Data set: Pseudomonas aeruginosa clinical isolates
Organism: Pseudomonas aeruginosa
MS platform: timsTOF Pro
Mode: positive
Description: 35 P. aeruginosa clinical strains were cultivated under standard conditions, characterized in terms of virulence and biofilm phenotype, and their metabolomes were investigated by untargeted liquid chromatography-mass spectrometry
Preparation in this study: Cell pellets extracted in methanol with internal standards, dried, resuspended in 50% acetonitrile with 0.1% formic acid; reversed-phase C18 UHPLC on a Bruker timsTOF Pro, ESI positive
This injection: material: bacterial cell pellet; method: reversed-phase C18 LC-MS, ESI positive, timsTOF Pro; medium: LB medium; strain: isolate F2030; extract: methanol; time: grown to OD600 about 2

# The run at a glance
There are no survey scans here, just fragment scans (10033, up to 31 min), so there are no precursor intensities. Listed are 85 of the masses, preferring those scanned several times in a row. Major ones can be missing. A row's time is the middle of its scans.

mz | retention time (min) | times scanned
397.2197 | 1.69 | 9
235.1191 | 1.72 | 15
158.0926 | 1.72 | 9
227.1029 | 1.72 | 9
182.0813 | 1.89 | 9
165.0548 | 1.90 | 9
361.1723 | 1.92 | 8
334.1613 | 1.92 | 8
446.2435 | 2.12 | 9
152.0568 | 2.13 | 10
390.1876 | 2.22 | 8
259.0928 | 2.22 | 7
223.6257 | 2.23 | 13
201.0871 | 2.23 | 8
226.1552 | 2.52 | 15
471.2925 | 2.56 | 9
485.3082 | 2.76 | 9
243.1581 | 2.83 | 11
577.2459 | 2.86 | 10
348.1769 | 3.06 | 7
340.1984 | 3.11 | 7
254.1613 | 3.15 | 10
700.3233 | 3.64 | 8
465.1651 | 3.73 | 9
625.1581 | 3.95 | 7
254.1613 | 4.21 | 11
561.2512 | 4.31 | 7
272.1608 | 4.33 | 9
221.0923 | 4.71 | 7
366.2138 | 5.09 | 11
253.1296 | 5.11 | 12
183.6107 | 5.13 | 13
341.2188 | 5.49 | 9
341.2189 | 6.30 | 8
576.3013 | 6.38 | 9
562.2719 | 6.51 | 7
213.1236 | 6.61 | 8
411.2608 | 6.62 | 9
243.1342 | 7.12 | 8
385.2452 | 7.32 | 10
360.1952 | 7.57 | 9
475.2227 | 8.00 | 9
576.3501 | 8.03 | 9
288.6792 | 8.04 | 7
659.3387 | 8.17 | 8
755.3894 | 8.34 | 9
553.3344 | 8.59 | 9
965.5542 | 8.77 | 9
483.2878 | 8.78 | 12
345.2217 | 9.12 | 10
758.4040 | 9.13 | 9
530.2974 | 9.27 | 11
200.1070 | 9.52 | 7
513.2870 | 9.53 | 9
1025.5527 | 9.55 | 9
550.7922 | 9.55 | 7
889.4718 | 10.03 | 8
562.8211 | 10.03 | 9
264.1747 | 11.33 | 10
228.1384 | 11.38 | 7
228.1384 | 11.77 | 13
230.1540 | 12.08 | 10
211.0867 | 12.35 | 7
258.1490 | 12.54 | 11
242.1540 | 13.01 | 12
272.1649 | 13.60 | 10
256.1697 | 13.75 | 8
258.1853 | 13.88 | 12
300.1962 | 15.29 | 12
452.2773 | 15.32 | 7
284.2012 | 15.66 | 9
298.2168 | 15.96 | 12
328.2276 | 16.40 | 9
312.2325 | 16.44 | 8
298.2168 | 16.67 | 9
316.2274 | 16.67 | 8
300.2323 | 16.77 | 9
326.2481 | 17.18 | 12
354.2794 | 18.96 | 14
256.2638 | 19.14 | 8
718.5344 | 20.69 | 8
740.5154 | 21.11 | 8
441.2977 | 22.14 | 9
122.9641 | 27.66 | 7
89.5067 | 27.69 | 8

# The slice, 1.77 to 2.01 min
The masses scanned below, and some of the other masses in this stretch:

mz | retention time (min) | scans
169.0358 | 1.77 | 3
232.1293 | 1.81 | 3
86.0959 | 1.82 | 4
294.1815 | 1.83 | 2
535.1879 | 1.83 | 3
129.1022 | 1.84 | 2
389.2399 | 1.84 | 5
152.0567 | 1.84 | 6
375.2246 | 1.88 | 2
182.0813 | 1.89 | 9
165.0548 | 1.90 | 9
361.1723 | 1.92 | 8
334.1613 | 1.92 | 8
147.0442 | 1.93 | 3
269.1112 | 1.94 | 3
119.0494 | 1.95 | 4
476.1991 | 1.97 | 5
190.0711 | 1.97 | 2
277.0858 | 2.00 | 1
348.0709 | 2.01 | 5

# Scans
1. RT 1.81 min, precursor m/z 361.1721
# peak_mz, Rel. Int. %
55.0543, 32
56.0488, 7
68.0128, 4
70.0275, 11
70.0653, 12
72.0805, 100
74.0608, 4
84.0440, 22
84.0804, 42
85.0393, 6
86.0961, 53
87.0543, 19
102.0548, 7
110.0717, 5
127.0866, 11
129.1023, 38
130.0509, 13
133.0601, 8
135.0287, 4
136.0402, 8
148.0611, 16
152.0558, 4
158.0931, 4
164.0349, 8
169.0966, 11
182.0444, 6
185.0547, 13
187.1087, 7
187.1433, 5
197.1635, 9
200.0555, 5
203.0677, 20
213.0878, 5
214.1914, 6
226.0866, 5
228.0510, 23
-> [M+H]+ of C14H24N4O7; a weak lead is Val-Asn-Glu, CC(C)C(N)C(=O)NC(CC(N)=O)C(=O)NC(CCC(=O)O)C(=O)O or something close to it. Likely class: Polypeptides.
Peak formulas, by exact mass:
- 228.0510 = C9H10NO6+
- 214.1914 = C11H24N3O+
- 213.0878 = C9H13N2O4+
- 200.0555 = C8H10NO5+
- 187.1433 = C9H19N2O2+
- 187.1087 = C8H15N2O3+
- 182.0444 = C8H8NO4+
- 169.0966 = C8H13N2O2+
- 164.0349 = C8H6NO3+
- 158.0931 = C6H12N3O2+
- 152.0558 = C4H10NO5+
- 148.0611 = C5H10NO4+
- 136.0402 = C7H6NO2+
- 135.0287 = C4H7O5+
- 133.0601 = C4H9N2O3+
- 130.0509 = C5H8NO3+
- 129.1023 = C6H13N2O+
- 127.0866 = C6H11N2O+
- 110.0717 = C5H8N3+
- 102.0548 = C4H8NO2+
- 86.0961 = C5H12N+
- 85.0393 = C3H5N2O+
- 84.0804 = C5H10N+
- 84.0440 = C4H6NO+
- 74.0608 = C3H8NO+
- 72.0805 = C4H10N+
- 70.0653 = C4H8N+
- 68.0128 = C3H2NO+
- 56.0488 = C3H6N+
- 55.0543 = C4H7+
Possible structures for C14H24N4O7 [M+H]+ (probability):
- Val-Asn-Glu, CC(C)C(N)C(=O)NC(CC(N)=O)C(=O)NC(CCC(=O)O)C(=O)O, p=0.31
- none of these, p=0.69

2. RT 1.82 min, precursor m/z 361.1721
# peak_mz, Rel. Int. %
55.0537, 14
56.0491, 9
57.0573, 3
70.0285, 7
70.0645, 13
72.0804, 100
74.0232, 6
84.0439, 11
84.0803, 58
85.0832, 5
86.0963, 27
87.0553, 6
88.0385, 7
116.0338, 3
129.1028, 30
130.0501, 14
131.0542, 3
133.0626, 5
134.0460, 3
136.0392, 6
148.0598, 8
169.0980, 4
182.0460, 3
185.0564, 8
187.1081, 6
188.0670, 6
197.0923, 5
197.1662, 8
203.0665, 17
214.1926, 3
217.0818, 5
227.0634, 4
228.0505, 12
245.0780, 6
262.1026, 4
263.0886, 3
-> [M+H]+ of C14H24N4O7; a weak lead is Val-Asn-Glu, CC(C)C(N)C(=O)NC(CC(N)=O)C(=O)NC(CCC(=O)O)C(=O)O or something close to it. Likely class: Polypeptides.
Peak formulas, by exact mass:
- 262.1026 = C9H16N3O6+
- 228.0505 = C9H10NO6+
- 217.0818 = C8H13N2O5+
- 203.0665 = C7H11N2O5+
- 197.0923 = C9H13N2O3+
- 188.0670 = C6H10N3O4+
- 187.1081 = C8H15N2O3+
- 185.0564 = C7H9N2O4+
- 148.0598 = C5H10NO4+
- 136.0392 = C7H6NO2+
- 130.0501 = C5H8NO3+
- 129.1028 = C6H13N2O+
- 88.0385 = C3H6NO2+
- 87.0553 = C3H7N2O+
- 86.0963 = C5H12N+
- 84.0803 = C5H10N+
- 84.0439 = C4H6NO+
- 74.0232 = C2H4NO2+
- 72.0804 = C4H10N+
- 70.0645 = C4H8N+
- 70.0285 = C3H4NO+
- 56.0491 = C3H6N+
- 55.0537 = C4H7+
Possible structures for C14H24N4O7 [M+H]+ (probability):
- Val-Asn-Glu, CC(C)C(N)C(=O)NC(CC(N)=O)C(=O)NC(CCC(=O)O)C(=O)O, p=0.31
- none of these, p=0.69

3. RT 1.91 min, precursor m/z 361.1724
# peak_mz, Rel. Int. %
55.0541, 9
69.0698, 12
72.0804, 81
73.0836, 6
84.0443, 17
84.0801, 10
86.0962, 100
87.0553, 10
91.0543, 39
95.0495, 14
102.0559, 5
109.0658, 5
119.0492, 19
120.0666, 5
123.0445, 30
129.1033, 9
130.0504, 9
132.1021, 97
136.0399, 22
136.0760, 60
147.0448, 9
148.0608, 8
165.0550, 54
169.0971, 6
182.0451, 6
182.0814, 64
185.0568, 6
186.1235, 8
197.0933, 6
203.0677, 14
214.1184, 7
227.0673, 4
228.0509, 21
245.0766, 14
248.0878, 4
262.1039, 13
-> [M+H]+ of C14H24N4O7; a weak lead is Val-Asn-Glu, CC(C)C(N)C(=O)NC(CC(N)=O)C(=O)NC(CCC(=O)O)C(=O)O or something close to it.
Peak formulas, by exact mass:
- 262.1039 = C9H16N3O6+
- 245.0766 = C9H13N2O6+
- 228.0509 = C9H10NO6+
- 227.0673 = C9H11N2O5+
- 214.1184 = C9H16N3O3+
- 186.1235 = C8H16N3O2+
- 185.0568 = C7H9N2O4+
- 182.0814 = C9H12NO3+
- 182.0451 = C8H8NO4+
- 169.0971 = C8H13N2O2+
- 165.0550 = C9H9O3+
- 148.0608 = C5H10NO4+
- 147.0448 = C9H7O2+
- 136.0760 = C8H10NO+
- 136.0399 = C7H6NO2+
- 132.1021 = C6H14NO2+
- 130.0504 = C5H8NO3+
- 129.1033 = C6H13N2O+
- 123.0445 = C7H7O2+
- 120.0666 = C4H10NO3+
- 119.0492 = C8H7O+
- 109.0658 = C7H9O+
- 102.0559 = C4H8NO2+
- 95.0495 = C6H7O+
- 91.0543 = C7H7+
- 87.0553 = C3H7N2O+
- 86.0962 = C5H12N+
- 84.0801 = C5H10N+
- 84.0443 = C4H6NO+
- 72.0804 = C4H10N+
- 69.0698 = C5H9+
- 55.0541 = C4H7+
Possible structures for C14H24N4O7 [M+H]+ (probability):
- Val-Asn-Glu, CC(C)C(N)C(=O)NC(CC(N)=O)C(=O)NC(CCC(=O)O)C(=O)O, p=0.42
- none of these, p=0.58

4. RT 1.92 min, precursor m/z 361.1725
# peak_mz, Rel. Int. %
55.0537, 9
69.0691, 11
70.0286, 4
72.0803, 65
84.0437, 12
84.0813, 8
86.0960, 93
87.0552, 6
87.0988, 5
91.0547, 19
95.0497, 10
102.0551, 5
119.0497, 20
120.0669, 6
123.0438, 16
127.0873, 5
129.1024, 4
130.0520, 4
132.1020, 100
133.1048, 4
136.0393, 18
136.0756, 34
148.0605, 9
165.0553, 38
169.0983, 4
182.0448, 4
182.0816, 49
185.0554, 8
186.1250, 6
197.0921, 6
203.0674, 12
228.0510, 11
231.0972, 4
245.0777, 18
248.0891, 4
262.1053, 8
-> [M+H]+ of C14H24N4O7; a weak lead is Val-Asn-Glu, CC(C)C(N)C(=O)NC(CC(N)=O)C(=O)NC(CCC(=O)O)C(=O)O or something close to it.
Peak formulas, by exact mass:
- 245.0777 = C9H13N2O6+
- 231.0972 = C9H15N2O5+
- 228.0510 = C9H10NO6+
- 203.0674 = C7H11N2O5+
- 197.0921 = C9H13N2O3+
- 185.0554 = C7H9N2O4+
- 182.0816 = C9H12NO3+
- 182.0448 = C8H8NO4+
- 165.0553 = C9H9O3+
- 148.0605 = C5H10NO4+
- 136.0756 = C8H10NO+
- 136.0393 = C7H6NO2+
- 132.1020 = C6H14NO2+
- 127.0873 = C6H11N2O+
- 123.0438 = C7H7O2+
- 119.0497 = C8H7O+
- 102.0551 = C4H8NO2+
- 95.0497 = C6H7O+
- 91.0547 = C7H7+
- 87.0552 = C3H7N2O+
- 86.0960 = C5H12N+
- 84.0813 = C5H10N+
- 84.0437 = C4H6NO+
- 72.0803 = C4H10N+
- 70.0286 = C3H4NO+
- 69.0691 = C5H9+
- 55.0537 = C4H7+
Possible structures for C14H24N4O7 [M+H]+ (probability):
- Val-Asn-Glu, CC(C)C(N)C(=O)NC(CC(N)=O)C(=O)NC(CCC(=O)O)C(=O)O, p=0.42
- none of these, p=0.58

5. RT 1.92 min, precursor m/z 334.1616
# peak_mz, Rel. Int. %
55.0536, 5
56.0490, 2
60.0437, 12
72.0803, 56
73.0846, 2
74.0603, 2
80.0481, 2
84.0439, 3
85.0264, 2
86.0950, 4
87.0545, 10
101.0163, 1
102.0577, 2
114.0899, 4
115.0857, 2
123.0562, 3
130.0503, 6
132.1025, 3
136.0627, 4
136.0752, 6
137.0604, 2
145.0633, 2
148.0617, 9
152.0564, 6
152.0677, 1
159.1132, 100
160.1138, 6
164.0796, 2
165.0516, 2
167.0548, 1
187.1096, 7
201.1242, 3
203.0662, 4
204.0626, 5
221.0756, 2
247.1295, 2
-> [M+H]+ of C13H23N3O7; a weak lead is Ser-Val-Glu, CC(C)C(NC(=O)C(N)CO)C(=O)NC(CCC(=O)O)C(=O)O or something close to it. Likely class: Polypeptides.
Peak formulas, by exact mass:
- 159.1132 = C7H15N2O2+
- 152.0564 = C4H10NO5+
- 136.0752 = C8H10NO+
- 130.0503 = C5H8NO3+
- 87.0545 = C3H7N2O+
- 72.0803 = C4H10N+
- 60.0437 = C2H6NO+
- 55.0536 = C4H7+

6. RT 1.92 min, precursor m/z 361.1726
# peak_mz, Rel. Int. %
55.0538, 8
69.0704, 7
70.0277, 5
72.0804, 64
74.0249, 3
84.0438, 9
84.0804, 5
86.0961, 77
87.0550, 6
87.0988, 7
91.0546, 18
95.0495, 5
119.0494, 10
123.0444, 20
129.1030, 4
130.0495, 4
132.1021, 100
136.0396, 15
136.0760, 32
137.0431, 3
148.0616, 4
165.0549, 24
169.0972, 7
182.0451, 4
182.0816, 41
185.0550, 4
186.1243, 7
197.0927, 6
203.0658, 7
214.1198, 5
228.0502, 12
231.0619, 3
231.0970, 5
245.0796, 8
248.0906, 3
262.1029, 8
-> [M+H]+ of C14H24N4O7; a weak lead is Val-Asn-Glu, CC(C)C(N)C(=O)NC(CC(N)=O)C(=O)NC(CCC(=O)O)C(=O)O or something close to it.
Peak formulas, by exact mass:
- 262.1029 = C9H16N3O6+
- 231.0970 = C9H15N2O5+
- 228.0502 = C9H10NO6+
- 203.0658 = C7H11N2O5+
- 197.0927 = C9H13N2O3+
- 186.1243 = C8H16N3O2+
- 182.0816 = C9H12NO3+
- 169.0972 = C8H13N2O2+
- 165.0549 = C9H9O3+
- 136.0760 = C8H10NO+
- 136.0396 = C7H6NO2+
- 132.1021 = C6H14NO2+
- 123.0444 = C7H7O2+
- 119.0494 = C8H7O+
- 95.0495 = C6H7O+
- 91.0546 = C7H7+
- 87.0550 = C3H7N2O+
- 86.0961 = C5H12N+
- 84.0804 = C5H10N+
- 84.0438 = C4H6NO+
- 72.0804 = C4H10N+
- 69.0704 = C5H9+
- 55.0538 = C4H7+
Possible structures for C14H24N4O7 [M+H]+ (probability):
- Val-Asn-Glu, CC(C)C(N)C(=O)NC(CC(N)=O)C(=O)NC(CCC(=O)O)C(=O)O, p=0.42
- none of these, p=0.58

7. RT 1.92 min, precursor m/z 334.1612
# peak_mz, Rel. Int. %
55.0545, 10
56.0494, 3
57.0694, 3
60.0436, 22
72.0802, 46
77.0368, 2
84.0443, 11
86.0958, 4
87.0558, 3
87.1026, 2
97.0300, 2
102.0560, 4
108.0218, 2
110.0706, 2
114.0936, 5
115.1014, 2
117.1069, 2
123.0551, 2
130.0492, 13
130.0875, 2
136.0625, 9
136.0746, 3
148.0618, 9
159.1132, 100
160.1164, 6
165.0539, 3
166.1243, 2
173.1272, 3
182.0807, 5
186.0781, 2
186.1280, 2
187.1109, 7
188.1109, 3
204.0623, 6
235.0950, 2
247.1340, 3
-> [M+H]+ of C13H23N3O7; a weak lead is Ser-Val-Glu, CC(C)C(NC(=O)C(N)CO)C(=O)NC(CCC(=O)O)C(=O)O or something close to it.
Peak formulas, by exact mass:
- 204.0623 = C6H10N3O5+
- 182.0807 = C9H12NO3+
- 159.1132 = C7H15N2O2+
- 130.0492 = C5H8NO3+
- 84.0443 = C4H6NO+
- 72.0802 = C4H10N+
- 60.0436 = C2H6NO+
- 55.0545 = C4H7+

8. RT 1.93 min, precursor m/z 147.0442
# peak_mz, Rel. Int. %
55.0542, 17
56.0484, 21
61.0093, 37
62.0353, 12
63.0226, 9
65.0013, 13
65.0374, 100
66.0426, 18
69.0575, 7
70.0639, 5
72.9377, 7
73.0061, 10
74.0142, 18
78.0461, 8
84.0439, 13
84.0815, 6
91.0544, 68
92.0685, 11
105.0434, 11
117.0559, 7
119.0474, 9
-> The ion is C9H7O2+. May be an in-source fragment.

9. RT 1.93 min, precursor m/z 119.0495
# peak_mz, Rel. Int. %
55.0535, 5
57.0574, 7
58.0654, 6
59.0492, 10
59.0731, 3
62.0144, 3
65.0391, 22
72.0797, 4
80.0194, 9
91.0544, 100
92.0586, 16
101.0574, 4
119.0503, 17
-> The ion is C8H7O+. A better scan would help confirm this.
Peak formulas, by exact mass:
- 119.0503 = precursor
- 91.0544 = C7H7+
- 65.0391 = C5H5+
Possible structures (probability):
- Benzofuran, c1ccc2occc2c1 as [M+H]+, p=0.10
- Phenylacetic acid, O=C(O)Cc1ccccc1 as [M+H-H2O]+, p=0.07
- 1H-2-benzofuran-2-ium, C1=[O+]Cc2ccccc21 as [M]+, p=0.05
- none of these, p=0.78

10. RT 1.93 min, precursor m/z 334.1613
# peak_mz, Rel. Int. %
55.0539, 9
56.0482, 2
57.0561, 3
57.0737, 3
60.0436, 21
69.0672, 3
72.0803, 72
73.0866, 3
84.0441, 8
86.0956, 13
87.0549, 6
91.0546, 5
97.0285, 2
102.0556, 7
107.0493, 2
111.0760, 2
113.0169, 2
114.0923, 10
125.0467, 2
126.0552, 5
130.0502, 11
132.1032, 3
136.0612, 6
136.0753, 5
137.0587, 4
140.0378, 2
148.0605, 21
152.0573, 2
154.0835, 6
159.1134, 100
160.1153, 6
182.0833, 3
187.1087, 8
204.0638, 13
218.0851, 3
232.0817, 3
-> [M+H]+ of C13H23N3O7; a weak lead is Ser-Val-Glu, CC(C)C(NC(=O)C(N)CO)C(=O)NC(CCC(=O)O)C(=O)O or something close to it. Likely class: Polypeptides.
Peak formulas, by exact mass:
- 187.1087 = C8H15N2O3+
- 159.1134 = C7H15N2O2+
- 148.0605 = C5H10NO4+
- 136.0753 = C8H10NO+
- 136.0612 = C4H10NO4+
- 130.0502 = C5H8NO3+
- 126.0552 = C6H8NO2+
- 114.0923 = C6H12NO+
- 102.0556 = C4H8NO2+
- 91.0546 = C7H7+
- 87.0549 = C3H7N2O+
- 86.0956 = C5H12N+
- 84.0441 = C4H6NO+
- 72.0803 = C4H10N+
- 60.0436 = C2H6NO+
- 55.0539 = C4H7+

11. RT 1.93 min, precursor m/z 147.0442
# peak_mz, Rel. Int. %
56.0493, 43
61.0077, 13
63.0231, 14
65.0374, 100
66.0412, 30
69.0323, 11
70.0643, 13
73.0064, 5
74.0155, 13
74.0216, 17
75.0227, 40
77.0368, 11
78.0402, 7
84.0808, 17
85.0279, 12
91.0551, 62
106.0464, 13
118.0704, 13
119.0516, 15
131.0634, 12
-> By mass alone: 84.0808 C5H10N+, 63.0231 C5H3+, 56.0493 C3H6N+. Often a marker: 84.0808 (lysine or pipecolate immonium); isomers are possible. Formula: undetermined. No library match.

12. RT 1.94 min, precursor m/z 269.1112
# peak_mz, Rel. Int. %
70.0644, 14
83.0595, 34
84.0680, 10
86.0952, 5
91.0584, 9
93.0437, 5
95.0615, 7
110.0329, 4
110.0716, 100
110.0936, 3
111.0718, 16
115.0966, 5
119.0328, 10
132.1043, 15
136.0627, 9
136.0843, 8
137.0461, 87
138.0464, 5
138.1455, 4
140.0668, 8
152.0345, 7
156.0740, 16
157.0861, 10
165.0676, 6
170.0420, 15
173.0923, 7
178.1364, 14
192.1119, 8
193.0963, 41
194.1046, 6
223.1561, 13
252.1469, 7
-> The ion is C10H18N2NaO5+. This ion alone may not settle the call.

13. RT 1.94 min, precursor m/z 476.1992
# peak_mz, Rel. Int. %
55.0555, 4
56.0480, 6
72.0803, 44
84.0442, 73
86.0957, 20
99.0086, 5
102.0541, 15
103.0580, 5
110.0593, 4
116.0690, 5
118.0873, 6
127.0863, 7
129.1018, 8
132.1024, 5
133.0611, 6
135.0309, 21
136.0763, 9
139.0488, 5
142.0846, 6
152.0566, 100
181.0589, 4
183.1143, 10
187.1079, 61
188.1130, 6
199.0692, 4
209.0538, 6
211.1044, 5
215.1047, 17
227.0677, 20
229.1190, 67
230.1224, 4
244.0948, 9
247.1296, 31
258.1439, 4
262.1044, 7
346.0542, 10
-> Likely formula C18H29N5O10 ([M+H]+, ion C18H30N5O10+). A better scan would help confirm this.
Peak formulas, by exact mass:
- 262.1044 = C9H16N3O6+
- 247.1296 = C10H19N2O5+
- 229.1190 = C10H17N2O4+
- 215.1047 = C12H13N3O+•
- 211.1044 = C5H15N4O5+
- 187.1079 = C8H15N2O3+
- 152.0566 = C5H6N5O+
- 136.0763 = C8H10NO+
- 135.0309 = C5H3N4O+
- 133.0611 = C4H9N2O3+
- 132.1024 = C6H14NO2+
- 129.1018 = C6H13N2O+
- 127.0863 = C6H11N2O+
- 118.0873 = C5H12NO2+
- 110.0593 = C6H8NO+
- 99.0086 = C4H3O3+
- 86.0957 = C5H12N+
- 84.0442 = C4H6NO+
- 72.0803 = C4H10N+
Possible structures for C18H29N5O10 [M+H]+ (probability):
- CC(C)C(NC(=O)C(N)CC(=O)O)C(=O)NC(CCC(=O)O)C(=O)NC(CC(N)=O)C(=O)O (in silico), p=0.16
- none of these, p=0.84

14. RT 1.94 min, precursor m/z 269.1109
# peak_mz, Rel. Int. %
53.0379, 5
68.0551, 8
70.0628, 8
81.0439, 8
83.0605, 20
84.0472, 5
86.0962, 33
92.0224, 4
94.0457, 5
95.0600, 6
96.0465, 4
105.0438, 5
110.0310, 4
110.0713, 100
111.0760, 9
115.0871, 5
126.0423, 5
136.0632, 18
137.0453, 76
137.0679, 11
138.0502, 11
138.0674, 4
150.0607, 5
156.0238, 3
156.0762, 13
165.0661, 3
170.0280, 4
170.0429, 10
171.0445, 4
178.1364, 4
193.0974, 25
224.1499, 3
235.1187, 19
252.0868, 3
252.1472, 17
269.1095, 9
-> The ion is C10H18N2NaO5+. Likely class: Carboxylic acids and derivatives. This ion alone may not settle the call.
Peak formulas, by exact mass:
- 269.1095 = precursor
- 193.0974 = C10H13N2O2+
- 170.0429 = C5H9NNaO4+
- 137.0679 = C5H10N2NaO+
- 137.0453 = C4H9O5+
- 136.0632 = C7H8N2O+•
- 115.0871 = C5H11N2O+
- 105.0438 = C6H5N2+
- 95.0600 = C5H7N2+
- 86.0962 = C5H12N+
- 83.0605 = C4H7N2+
- 81.0439 = C4H5N2+
- 53.0379 = C4H5+

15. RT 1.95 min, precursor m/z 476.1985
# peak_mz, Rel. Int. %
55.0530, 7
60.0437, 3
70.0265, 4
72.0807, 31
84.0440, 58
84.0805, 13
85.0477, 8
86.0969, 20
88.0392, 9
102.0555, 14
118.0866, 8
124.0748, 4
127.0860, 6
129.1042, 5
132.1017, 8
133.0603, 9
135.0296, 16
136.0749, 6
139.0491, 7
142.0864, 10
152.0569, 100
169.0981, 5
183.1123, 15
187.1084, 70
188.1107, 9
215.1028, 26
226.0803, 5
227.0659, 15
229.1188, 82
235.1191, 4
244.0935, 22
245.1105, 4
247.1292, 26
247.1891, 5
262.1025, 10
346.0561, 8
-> Likely formula C18H29N5O10 ([M+H]+, ion C18H30N5O10+). A better scan would help confirm this.
Peak formulas, by exact mass:
- 262.1025 = C9H16N3O6+
- 247.1292 = C10H19N2O5+
- 244.0935 = C9H14N3O5+
- 229.1188 = C10H17N2O4+
- 227.0659 = C9H11N2O5+
- 215.1028 = C9H15N2O4+
- 187.1084 = C8H15N2O3+
- 183.1123 = C9H15N2O2+
- 169.0981 = C8H13N2O2+
- 152.0569 = C5H6N5O+
- 142.0864 = C7H12NO2+
- 136.0749 = C8H10NO+
- 133.0603 = C4H9N2O3+
- 132.1017 = C6H14NO2+
- 127.0860 = C6H11N2O+
- 118.0866 = C5H12NO2+
- 102.0555 = C4H8NO2+
- 88.0392 = C3H6NO2+
- 86.0969 = C5H12N+
- 84.0805 = C5H10N+
- 84.0440 = C4H6NO+
- 72.0807 = C4H10N+
Possible structures for C18H29N5O10 [M+H]+ (probability):
- CC(C)C(NC(=O)C(N)CC(=O)O)C(=O)NC(CCC(=O)O)C(=O)NC(CC(N)=O)C(=O)O (in silico), p=0.14
- none of these, p=0.86

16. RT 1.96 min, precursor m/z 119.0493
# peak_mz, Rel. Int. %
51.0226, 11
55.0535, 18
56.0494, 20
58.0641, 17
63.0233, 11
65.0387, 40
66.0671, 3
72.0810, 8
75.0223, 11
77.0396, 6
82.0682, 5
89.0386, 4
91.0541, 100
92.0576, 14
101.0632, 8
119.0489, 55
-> The ion is C8H7O+. May be an in-source fragment.
Peak formulas, by exact mass:
- 119.0489 = precursor
- 91.0541 = C7H7+
- 89.0386 = C7H5+
- 65.0387 = C5H5+
- 63.0233 = C5H3+
- 51.0226 = C4H3+

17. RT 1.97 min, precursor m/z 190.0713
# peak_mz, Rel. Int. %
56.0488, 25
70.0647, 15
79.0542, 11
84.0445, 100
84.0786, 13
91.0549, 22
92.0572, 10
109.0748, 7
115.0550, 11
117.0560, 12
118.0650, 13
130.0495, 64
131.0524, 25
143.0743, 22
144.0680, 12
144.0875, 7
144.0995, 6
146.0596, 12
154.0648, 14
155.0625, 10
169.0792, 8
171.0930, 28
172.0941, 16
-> Likely formula C7H11NO5 ([M+H]+, ion C7H12NO5+). Likely class: Carboxylic acids and derivatives.
Peak formulas, by exact mass:
- 130.0495 = C5H8NO3+
- 84.0445 = C4H6NO+
- 79.0542 = C6H7+
- 70.0647 = C4H8N+
- 56.0488 = C3H6N+
Possible structures for C7H11NO5 [M+H]+ (probability):
- N-acetyl-dl-glutamic acid, CC(=O)NC(CCC(=O)O)C(=O)O, p=0.34
- 5-acetyloxy-4-amino-5-oxopentanoic acid, CC(=O)OC(=O)C(N)CCC(=O)O, p=0.05
- none of these, p=0.61

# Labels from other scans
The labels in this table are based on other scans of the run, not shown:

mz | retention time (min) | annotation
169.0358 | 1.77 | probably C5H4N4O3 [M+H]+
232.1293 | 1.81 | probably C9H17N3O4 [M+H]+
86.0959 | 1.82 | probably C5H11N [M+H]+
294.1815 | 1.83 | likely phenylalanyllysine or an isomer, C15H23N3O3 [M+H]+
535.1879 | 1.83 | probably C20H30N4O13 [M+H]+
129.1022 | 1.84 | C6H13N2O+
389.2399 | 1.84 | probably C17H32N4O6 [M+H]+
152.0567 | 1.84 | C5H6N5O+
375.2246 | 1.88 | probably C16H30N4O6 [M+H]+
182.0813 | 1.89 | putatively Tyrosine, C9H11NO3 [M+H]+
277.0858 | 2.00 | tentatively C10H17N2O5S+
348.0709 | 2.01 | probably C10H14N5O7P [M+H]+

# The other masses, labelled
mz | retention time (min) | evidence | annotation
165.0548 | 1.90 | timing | probably [M+H-NH3]+ of the molecule that gives 182.0813 (putatively Tyrosine)
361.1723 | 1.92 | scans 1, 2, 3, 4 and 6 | tentatively Val-Asn-Glu or an isomer, C14H24N4O7 [M+H]+
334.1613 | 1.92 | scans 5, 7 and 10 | tentatively Ser-Val-Glu or an isomer, C13H23N3O7 [M+H]+
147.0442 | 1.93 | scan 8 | probably C9H7O2+
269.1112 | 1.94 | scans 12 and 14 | probably C10H18N2NaO5+
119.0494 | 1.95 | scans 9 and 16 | probably C8H7O+
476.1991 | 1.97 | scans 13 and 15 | probably C18H29N5O10 [M+H]+
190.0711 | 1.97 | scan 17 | probably C7H11NO5 [M+H]+

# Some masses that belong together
- At 1.89 min, 2 masses probably come from one molecule, putatively Tyrosine (C9H11NO3): 182.0813 [M+H]+ and 165.0548 [M+H-NH3]+.